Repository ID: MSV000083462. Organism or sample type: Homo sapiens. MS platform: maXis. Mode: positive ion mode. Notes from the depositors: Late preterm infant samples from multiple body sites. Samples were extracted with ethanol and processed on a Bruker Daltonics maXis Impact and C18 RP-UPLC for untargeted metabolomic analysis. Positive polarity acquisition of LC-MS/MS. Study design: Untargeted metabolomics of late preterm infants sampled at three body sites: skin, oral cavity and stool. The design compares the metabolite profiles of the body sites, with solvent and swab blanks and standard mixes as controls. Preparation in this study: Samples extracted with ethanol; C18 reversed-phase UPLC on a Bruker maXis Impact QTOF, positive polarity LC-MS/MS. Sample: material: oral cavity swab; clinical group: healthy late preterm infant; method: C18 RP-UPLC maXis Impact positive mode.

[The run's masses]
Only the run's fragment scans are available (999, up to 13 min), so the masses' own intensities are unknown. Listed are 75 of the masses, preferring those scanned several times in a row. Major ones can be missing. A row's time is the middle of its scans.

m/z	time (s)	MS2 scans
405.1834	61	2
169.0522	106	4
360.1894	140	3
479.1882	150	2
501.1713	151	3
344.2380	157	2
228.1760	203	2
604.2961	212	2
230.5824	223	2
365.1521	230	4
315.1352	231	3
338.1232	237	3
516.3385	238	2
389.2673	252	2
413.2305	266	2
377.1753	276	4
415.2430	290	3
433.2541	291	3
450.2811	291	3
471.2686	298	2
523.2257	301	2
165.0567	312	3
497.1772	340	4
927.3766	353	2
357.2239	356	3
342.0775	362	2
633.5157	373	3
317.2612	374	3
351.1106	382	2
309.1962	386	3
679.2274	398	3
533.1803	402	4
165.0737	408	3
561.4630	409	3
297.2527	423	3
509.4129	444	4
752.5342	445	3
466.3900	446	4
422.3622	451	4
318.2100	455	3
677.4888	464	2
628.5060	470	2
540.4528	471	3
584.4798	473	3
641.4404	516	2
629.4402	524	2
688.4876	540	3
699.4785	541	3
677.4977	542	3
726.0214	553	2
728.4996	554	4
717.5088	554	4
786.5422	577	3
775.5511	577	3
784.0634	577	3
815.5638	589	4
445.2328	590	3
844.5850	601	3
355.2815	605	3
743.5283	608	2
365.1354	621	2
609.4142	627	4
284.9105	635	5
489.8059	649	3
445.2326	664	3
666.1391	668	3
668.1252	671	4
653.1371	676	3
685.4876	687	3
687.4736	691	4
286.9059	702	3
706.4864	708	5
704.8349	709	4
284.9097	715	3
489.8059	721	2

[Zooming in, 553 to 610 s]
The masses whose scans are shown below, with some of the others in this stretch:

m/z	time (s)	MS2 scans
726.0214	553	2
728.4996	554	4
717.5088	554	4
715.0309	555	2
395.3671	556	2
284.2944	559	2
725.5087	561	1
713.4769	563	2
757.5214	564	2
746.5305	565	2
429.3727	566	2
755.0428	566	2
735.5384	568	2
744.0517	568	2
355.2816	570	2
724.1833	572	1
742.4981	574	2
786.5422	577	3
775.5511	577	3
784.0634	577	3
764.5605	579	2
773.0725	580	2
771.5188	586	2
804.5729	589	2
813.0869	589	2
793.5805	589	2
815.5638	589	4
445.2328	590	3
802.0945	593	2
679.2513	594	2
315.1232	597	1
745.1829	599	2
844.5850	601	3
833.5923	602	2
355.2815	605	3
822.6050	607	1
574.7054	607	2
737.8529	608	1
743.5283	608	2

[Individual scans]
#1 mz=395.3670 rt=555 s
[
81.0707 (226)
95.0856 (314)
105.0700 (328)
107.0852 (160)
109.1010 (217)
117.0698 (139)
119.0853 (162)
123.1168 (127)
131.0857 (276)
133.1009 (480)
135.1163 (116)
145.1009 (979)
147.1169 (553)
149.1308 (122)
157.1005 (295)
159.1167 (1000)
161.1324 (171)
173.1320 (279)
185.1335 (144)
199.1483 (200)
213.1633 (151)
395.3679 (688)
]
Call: Best ion formula, uncertain: C29H47+. Class: Steroids and steroid derivatives.
Structure candidates, most likely first:
  Ikshusterol, CCC(CCC(C)C1CCC2C3C(O)C=C4CC(O)CCC4(C)C3CCC12C)C(C)C as [M+H-2H2O]+ 19%
  Stigmast-4-ene-3,6-diol, CCC(CCC(C)C1CCC2C3CC(O)C4=CC(O)CCC4(C)C3CCC12C)C(C)C as [M+H-2H2O]+ 4%
  CCC(CCC(C)C1CCC2C3C=CC4=CC=CCC4(C)C3CCC12C)C(C)C as [M+H]+ 4%
  not listed 73%
Peak assignments:
  395.3679 C29H47+ (precursor)
  213.1633 C16H21+
  199.1483 C15H19+
  185.1335 C14H17+
  173.1320 C13H17+
  161.1324 C12H17+
  159.1167 C12H15+
  157.1005 C12H13+
  149.1308 C11H17+
  147.1169 C11H15+
  145.1009 C11H13+
  135.1163 C10H15+
  133.1009 C10H13+
  131.0857 C10H11+
  123.1168 C9H15+
  119.0853 C9H11+
  117.0698 C9H9+
  109.1010 C8H13+
  107.0852 C8H11+
  105.0700 C8H9+
  95.0856 C7H11+
  81.0707 C6H9+

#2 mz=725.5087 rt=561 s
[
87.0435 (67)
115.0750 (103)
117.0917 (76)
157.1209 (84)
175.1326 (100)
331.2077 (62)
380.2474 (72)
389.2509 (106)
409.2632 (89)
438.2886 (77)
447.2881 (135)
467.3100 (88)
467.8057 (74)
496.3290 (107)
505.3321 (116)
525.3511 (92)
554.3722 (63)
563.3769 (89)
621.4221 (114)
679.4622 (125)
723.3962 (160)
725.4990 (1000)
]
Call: Losses from the precursor: C2H6O to 679.4622. Fragments with one fitting formula: 87.0435 C4H7O2+. Formula: undetermined. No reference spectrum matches.

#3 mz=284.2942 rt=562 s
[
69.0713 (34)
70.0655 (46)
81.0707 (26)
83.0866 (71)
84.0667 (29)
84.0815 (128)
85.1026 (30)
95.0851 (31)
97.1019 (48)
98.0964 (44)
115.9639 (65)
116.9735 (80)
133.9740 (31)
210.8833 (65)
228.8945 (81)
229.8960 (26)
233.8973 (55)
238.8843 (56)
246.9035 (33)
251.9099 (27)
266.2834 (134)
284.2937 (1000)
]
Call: Likely formula C18H37NO ([M+H]+, ion C18H38NO+).

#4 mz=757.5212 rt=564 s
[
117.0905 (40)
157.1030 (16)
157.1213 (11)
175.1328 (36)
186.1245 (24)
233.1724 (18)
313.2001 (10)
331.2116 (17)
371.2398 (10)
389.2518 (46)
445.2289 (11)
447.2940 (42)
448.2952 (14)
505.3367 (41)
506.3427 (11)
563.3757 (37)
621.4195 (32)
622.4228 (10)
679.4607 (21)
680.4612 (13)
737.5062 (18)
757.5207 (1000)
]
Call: Best ion formula, uncertain: C42H75N2NaO6P+. Another ion of the same compound would help confirm this.
Peak assignments:
  757.5207 C42H75N2NaO6P+ (precursor)
  186.1245 C11H17NNa+
  175.1328 C9H19O3+
  157.1213 C9H17O2+
  157.1030 C12H13+
  117.0905 C6H13O2+

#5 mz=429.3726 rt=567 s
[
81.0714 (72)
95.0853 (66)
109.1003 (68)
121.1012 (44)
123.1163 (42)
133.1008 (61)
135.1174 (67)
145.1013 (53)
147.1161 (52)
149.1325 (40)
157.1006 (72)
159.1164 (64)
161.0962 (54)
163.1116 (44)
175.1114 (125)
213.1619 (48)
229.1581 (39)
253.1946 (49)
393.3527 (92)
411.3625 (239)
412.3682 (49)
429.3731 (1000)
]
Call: [M+H]+ of C29H48O2; a weak lead is CCC(CCC(C)C1CCC2C3C(=O)C=C4CC(O)CCC4(C)C3CCC12C)C(C)C or something close to it. Class: Steroids and steroid derivatives.
Structure candidates for C29H48O2 [M+H]+, most likely first:
  CCC(CCC(C)C1CCC2C3C(=O)C=C4CC(O)CCC4(C)C3CCC12C)C(C)C 24%
  6alpha-hydroxystigmast-4-en-3-one, CCC(CCC(C)C1CCC2C3CC(O)C4=CC(=O)CCC4(C)C3CCC12C)C(C)C 10%
  CCC(CCC(C)C1CCC2C3C(C=O)=C4CC(O)CCC4(C)C3CCC12C)C(C)C 5%
  not listed 61%
Peak assignments:
  429.3731 C29H49O2+ (precursor)
  411.3625 C29H47O+ (loss of H2O)
  393.3527 C29H45+ (loss of 2 H2O)
  229.1581 C16H21O+
  213.1619 C16H21+
  175.1114 C12H15O+
  163.1116 C11H15O+
  161.0962 C11H13O+
  159.1164 C12H15+
  157.1006 C12H13+
  149.1325 C11H17+
  147.1161 C11H15+
  145.1013 C11H13+
  135.1174 C10H15+
  133.1008 C10H13+
  123.1163 C9H15+
  121.1012 C9H13+
  109.1003 C8H13+
  95.0853 C7H11+
  81.0714 C6H9+

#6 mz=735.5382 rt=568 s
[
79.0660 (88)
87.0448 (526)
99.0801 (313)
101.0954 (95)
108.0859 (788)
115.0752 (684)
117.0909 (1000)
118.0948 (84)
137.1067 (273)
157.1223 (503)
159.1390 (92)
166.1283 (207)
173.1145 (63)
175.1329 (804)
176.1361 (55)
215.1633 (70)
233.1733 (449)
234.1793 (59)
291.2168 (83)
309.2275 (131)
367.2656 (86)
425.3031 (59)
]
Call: Best ion formula, uncertain: C42H76N2O6P+. This scan alone may not settle the call.
Peak assignments:
  215.1633 C12H23O3+
  175.1329 C9H19O3+
  159.1390 C9H19O2+
  157.1223 C9H17O2+
  137.1067 C8H13N2+
  117.0909 C6H13O2+
  115.0752 C6H11O2+
  101.0954 C6H13O+
  99.0801 C6H11O+
  87.0448 C4H7O2+

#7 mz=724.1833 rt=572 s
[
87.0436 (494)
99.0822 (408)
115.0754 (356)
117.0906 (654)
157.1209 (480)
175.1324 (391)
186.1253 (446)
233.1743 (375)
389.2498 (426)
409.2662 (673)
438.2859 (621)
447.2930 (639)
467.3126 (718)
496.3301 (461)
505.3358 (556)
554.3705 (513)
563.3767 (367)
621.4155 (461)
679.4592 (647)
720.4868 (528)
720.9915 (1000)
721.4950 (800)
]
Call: Fragments with one fitting formula: 99.0822 C6H11O+, 87.0436 C4H7O2+. Formula: undetermined. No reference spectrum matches.

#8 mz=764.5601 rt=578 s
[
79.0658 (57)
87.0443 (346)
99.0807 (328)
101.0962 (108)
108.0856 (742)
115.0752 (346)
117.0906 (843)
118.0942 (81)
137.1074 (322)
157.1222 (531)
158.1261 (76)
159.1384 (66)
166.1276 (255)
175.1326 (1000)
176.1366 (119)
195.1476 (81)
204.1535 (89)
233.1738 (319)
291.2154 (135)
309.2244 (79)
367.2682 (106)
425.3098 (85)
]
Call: Best ion formula, uncertain: C44H79NO7P+. This scan alone may not settle the call.
Peak assignments:
  425.3098 C28H41O3+
  233.1738 C12H25O4+
  175.1326 C9H19O3+
  159.1384 C9H19O2+
  157.1222 C9H17O2+
  117.0906 C6H13O2+
  115.0752 C6H11O2+
  101.0962 C6H13O+
  99.0807 C6H11O+
  87.0443 C4H7O2+

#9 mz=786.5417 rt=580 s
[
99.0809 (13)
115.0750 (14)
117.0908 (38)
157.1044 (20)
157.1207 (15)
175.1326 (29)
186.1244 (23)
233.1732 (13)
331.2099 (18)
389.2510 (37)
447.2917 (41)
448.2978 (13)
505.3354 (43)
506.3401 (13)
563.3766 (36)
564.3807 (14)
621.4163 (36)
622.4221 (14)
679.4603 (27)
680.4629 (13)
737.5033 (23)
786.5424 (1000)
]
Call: Probably PC O-36:6, C44H78NO7P, as [M+Na]+. Another ion of the same compound would help confirm this.
Peak assignments:
  786.5424 C44H78NNaO7P+ (precursor)
  233.1732 C12H25O4+
  186.1244 C11H17NNa+
  175.1326 C9H19O3+
  157.1207 C9H17O2+
  117.0908 C6H13O2+
  115.0750 C6H11O2+
  99.0809 C6H11O+

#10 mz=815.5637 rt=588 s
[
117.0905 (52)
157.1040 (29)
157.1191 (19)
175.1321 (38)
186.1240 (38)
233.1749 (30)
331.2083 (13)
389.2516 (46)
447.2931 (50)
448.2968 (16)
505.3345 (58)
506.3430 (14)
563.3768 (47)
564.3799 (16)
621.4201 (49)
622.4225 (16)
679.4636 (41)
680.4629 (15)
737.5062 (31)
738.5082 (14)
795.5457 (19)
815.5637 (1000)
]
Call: Best ion formula, uncertain: C46H81NaO8P+. Another ion of the same compound would help confirm this.
Peak assignments:
  815.5637 C46H81NaO8P+ (precursor)
  737.5062 C40H75NaO8P+ (loss of C6H6)
  233.1749 C12H25O4+
  175.1321 C9H19O3+
  117.0905 C6H13O2+

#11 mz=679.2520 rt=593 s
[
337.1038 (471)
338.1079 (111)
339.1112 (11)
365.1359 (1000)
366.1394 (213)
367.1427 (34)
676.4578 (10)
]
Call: Formula candidates: C40H39O10+, score 0.13. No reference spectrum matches.

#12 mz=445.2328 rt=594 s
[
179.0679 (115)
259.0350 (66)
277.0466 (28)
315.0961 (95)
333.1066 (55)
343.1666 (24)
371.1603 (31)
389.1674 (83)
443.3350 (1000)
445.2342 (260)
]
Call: Best ion formula, uncertain: C20H39NaO7P+. Much of the strong signal is not assigned to this ion.

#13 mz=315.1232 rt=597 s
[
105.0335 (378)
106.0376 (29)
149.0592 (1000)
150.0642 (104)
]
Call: Likely Diethylene glycol dibenzoate, O=C(OCCOCCOC(=O)c1ccccc1)c1ccccc1 or a close isomer (C18H18O5, [M+H]+).
Structure candidates for C18H18O5 [M+H]+, most likely first:
  Diethylene glycol dibenzoate, O=C(OCCOCCOC(=O)c1ccccc1)c1ccccc1 42%
  not listed 58%
Peak assignments:
  149.0592 C9H9O2+
  105.0335 C7H5O+

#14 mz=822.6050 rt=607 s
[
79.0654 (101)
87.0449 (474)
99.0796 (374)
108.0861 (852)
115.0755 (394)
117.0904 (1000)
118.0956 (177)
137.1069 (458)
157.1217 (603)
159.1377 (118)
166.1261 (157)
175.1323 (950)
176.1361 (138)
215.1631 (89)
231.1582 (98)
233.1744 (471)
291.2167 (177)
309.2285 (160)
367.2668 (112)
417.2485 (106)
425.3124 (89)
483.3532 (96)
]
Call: Fragments with one fitting formula: 87.0449 C4H7O2+. Formula: undetermined. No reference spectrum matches.

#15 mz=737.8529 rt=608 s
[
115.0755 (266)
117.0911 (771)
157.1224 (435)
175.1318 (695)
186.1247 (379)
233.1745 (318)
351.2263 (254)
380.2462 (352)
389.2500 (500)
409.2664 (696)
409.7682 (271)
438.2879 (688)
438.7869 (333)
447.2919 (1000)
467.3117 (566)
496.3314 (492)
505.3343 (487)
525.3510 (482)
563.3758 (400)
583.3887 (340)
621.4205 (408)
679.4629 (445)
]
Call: Formula: undetermined. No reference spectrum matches.

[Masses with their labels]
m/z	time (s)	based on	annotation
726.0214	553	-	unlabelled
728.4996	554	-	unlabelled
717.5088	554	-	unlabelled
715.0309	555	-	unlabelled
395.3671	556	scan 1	tentatively C29H47+
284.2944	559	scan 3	probably C18H37NO [M+H]+
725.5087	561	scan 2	unlabelled
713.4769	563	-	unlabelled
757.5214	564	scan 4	tentatively C42H75N2NaO6P+
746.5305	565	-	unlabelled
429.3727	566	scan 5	tentatively CCC(CCC(C)C1CCC2C3C(=O)C=C4CC(O)CCC4(C)C3CCC12C)C(C)C or an isomer, C29H48O2 [M+H]+
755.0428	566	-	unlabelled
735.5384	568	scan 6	tentatively C42H76N2O6P+
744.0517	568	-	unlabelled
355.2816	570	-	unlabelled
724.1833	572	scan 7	unlabelled
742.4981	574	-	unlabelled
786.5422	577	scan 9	likely PC O-36:6, C44H78NO7P [M+Na]+
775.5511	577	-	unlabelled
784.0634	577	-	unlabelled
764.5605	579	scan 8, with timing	probably [M+H]+ of the molecule that gives 786.5422 (likely PC O-36:6)
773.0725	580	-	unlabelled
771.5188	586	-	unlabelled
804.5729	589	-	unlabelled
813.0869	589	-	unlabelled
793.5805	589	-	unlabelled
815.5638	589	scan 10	tentatively C46H81NaO8P+
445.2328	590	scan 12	tentatively C20H39NaO7P+ (the spectrum may be mixed)
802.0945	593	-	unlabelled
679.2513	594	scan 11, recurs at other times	unlabelled (perhaps background, or a peak's tail)
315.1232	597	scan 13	likely Diethylene glycol dibenzoate or an isomer, C18H18O5 [M+H]+, usually a lab contaminant
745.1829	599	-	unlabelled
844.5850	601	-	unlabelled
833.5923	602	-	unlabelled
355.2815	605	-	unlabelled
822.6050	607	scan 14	unlabelled
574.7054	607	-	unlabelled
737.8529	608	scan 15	unlabelled
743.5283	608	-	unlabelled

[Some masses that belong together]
- At 577 s, 2 masses probably come from one molecule, likely PC O-36:6 (C44H78NO7P): 786.5422 [M+Na]+ and 764.5605 [M+H]+.